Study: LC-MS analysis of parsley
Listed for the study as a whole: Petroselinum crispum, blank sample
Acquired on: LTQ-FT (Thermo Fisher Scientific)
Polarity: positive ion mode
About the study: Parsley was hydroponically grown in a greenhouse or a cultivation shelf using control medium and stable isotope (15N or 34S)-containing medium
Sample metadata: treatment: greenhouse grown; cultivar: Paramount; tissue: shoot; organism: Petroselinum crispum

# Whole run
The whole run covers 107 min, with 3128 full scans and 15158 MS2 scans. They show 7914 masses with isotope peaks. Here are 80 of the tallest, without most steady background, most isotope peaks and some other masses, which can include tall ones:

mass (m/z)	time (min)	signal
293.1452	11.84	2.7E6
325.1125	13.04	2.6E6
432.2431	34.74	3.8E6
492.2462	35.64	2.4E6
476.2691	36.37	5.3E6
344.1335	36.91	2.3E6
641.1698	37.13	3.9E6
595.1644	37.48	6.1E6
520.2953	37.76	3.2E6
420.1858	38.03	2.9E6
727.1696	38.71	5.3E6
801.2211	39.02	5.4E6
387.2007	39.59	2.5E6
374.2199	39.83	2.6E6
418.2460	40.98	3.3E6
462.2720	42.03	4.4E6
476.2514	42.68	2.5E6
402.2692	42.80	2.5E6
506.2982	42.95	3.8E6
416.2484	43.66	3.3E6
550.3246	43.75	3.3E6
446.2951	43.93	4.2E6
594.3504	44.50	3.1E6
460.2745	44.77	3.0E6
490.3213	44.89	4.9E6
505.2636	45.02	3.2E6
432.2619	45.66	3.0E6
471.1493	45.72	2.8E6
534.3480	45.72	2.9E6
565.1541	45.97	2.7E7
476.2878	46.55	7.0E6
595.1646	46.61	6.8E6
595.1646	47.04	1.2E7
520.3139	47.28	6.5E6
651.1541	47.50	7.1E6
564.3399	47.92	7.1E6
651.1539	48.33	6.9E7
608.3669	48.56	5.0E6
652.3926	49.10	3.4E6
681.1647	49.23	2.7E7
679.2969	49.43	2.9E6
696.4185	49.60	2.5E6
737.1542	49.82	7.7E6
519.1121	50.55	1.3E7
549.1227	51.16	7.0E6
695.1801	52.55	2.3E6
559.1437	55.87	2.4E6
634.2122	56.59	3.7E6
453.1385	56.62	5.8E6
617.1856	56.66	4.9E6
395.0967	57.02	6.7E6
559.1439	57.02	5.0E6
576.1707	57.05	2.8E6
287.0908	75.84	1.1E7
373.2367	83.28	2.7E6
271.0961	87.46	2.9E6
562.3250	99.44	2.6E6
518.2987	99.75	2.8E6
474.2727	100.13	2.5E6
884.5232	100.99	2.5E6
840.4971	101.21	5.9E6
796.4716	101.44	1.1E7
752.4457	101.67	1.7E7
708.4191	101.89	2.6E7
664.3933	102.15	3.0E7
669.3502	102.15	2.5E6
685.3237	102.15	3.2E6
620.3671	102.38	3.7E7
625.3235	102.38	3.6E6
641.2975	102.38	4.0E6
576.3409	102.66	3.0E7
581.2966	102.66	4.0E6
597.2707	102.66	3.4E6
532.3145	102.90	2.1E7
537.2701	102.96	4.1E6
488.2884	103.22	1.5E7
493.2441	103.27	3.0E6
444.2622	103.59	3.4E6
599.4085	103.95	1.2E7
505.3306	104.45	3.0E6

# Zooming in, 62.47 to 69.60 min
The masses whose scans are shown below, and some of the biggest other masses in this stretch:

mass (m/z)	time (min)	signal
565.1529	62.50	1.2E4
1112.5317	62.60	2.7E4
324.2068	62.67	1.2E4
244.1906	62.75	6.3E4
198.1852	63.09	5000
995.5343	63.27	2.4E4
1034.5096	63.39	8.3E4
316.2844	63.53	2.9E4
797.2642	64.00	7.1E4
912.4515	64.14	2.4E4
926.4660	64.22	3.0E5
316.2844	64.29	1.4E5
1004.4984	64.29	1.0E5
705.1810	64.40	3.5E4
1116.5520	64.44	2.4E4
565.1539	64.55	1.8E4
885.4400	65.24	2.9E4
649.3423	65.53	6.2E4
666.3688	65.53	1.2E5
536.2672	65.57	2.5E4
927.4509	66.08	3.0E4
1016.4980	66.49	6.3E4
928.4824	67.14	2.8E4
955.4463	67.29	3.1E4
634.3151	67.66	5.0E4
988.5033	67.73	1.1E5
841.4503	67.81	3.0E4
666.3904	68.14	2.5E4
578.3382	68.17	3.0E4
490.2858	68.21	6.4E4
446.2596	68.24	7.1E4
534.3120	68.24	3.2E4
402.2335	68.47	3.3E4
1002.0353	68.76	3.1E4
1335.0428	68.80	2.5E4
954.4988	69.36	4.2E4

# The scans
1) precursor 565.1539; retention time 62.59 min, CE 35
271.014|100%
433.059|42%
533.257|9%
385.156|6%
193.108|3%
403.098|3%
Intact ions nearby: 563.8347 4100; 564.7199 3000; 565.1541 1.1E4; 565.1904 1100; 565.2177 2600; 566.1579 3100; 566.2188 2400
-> Formula candidates: C20H30N4O13P+ 0.14. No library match.

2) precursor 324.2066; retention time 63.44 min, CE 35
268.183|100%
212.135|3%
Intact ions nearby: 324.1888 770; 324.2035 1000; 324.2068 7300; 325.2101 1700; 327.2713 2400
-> Ion formula probably C20H26N3O+. (p = 0.89).
Peaks:
  m/z 268.183 C19H24O+•

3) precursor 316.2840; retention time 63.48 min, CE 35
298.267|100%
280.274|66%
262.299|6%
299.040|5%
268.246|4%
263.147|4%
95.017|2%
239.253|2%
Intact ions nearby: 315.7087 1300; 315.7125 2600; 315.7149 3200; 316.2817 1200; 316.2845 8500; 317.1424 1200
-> Ion formula probably C18H38NO3+. A better scan would help confirm this. Much of the strong signal is not assigned to this ion.

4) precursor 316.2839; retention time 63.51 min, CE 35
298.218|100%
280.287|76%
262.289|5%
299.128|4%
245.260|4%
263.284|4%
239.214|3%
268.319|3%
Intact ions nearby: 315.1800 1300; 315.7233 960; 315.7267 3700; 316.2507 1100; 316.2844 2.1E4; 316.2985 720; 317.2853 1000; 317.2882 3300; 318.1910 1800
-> Ion formula probably C18H38NO3+. A better scan would help confirm this. Much of the strong signal is not assigned to this ion.

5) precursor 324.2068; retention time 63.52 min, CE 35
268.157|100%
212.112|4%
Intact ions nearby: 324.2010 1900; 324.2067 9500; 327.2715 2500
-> Ion formula probably C20H26N3O+. (p = 0.65).
Peaks:
  m/z 268.157 C17H20N2O+•

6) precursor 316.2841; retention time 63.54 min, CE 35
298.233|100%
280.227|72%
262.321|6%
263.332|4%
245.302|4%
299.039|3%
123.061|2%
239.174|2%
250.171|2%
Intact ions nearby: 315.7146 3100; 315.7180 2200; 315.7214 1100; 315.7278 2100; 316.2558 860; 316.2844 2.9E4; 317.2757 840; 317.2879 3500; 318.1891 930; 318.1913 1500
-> Ion formula probably C18H38NO3+. A better scan would help confirm this. Much of the strong signal is not assigned to this ion.

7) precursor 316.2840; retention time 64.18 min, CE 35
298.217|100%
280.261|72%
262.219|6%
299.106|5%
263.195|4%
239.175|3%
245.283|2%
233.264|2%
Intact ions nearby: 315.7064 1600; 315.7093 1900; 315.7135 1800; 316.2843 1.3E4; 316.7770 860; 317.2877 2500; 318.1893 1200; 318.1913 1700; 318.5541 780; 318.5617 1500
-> Ion formula probably C18H38NO3+. A better scan would help confirm this. Much of the strong signal is not assigned to this ion.

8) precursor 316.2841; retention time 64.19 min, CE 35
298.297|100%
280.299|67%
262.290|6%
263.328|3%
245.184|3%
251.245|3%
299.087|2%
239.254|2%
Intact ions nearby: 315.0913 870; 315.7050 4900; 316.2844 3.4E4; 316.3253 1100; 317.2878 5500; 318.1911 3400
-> Ion formula probably C18H38NO3+. Much of the strong signal is not assigned to this ion.

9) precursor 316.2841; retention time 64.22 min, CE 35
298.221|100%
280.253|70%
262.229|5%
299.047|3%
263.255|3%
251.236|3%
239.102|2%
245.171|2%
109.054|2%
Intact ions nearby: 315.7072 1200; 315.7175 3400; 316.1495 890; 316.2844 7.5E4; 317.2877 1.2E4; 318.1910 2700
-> Ion formula probably C18H38NO3+. A better scan would help confirm this. Much of the strong signal is not assigned to this ion.

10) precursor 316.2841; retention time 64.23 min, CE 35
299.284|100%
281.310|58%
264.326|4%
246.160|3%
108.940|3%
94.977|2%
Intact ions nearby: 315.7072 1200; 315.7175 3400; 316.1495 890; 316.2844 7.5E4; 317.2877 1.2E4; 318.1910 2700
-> Ion formula probably C18H38NO3+.

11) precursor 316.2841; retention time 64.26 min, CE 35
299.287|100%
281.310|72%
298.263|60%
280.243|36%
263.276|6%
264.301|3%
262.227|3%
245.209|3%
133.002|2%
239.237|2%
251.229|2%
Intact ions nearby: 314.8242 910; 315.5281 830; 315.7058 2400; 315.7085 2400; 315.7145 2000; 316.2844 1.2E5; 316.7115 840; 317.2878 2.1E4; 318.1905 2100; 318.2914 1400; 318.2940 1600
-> Ion formula probably C18H38NO3+. A better scan would help confirm this. Much of the strong signal is not assigned to this ion.

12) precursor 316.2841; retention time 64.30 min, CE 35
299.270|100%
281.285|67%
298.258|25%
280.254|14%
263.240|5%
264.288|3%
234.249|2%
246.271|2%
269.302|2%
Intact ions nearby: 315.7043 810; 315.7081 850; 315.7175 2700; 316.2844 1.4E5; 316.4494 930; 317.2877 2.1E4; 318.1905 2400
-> Ion formula probably C18H38NO3+. A better scan would help confirm this. Much of the strong signal is not assigned to this ion.

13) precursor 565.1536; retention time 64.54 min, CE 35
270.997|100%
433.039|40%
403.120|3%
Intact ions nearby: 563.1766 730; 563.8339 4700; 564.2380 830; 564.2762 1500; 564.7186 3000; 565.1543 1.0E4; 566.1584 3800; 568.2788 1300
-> Formula candidates: C20H30N4O13P+ 0.12. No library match.

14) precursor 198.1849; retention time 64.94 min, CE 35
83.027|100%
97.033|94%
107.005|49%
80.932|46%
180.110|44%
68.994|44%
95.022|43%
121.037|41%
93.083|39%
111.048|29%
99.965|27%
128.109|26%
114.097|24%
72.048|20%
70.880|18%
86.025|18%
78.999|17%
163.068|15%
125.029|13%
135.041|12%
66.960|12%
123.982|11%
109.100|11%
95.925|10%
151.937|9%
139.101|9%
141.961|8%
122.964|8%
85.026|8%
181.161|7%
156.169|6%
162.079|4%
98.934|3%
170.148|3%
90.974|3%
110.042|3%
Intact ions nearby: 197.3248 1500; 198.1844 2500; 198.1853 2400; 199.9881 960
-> Ion formula probably C12H24NO+. Much of the strong signal is not assigned to this ion.

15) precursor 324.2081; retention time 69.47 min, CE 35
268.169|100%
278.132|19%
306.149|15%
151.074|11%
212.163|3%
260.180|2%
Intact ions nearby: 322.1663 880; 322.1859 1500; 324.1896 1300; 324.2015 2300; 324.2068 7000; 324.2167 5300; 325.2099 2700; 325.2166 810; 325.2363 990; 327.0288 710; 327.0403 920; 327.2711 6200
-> Formula candidates: C20H26N3O+ 0.21. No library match. The spectrum may be mixed.

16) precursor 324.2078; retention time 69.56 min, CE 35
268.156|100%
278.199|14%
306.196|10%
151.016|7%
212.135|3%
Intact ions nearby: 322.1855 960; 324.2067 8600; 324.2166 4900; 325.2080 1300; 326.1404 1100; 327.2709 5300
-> Formula candidates: C20H26N3O+ 0.34. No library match.

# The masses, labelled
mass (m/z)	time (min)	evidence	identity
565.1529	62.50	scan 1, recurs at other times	unassigned (perhaps background, or a peak's tail)
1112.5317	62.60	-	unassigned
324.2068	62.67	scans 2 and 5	tentatively C20H26N3O+
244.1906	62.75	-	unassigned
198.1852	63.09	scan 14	tentatively C12H24NO+ (the spectrum may be mixed)
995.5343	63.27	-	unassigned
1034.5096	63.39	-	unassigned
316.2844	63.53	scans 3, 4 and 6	tentatively C18H38NO3+ (the spectrum may be mixed)
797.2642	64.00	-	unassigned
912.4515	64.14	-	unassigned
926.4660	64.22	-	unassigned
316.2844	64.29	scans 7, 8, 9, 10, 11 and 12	tentatively C18H38NO3+ (the spectrum may be mixed)
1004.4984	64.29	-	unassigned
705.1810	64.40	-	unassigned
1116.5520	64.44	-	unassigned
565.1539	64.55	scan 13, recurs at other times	unassigned (perhaps background, or a peak's tail)
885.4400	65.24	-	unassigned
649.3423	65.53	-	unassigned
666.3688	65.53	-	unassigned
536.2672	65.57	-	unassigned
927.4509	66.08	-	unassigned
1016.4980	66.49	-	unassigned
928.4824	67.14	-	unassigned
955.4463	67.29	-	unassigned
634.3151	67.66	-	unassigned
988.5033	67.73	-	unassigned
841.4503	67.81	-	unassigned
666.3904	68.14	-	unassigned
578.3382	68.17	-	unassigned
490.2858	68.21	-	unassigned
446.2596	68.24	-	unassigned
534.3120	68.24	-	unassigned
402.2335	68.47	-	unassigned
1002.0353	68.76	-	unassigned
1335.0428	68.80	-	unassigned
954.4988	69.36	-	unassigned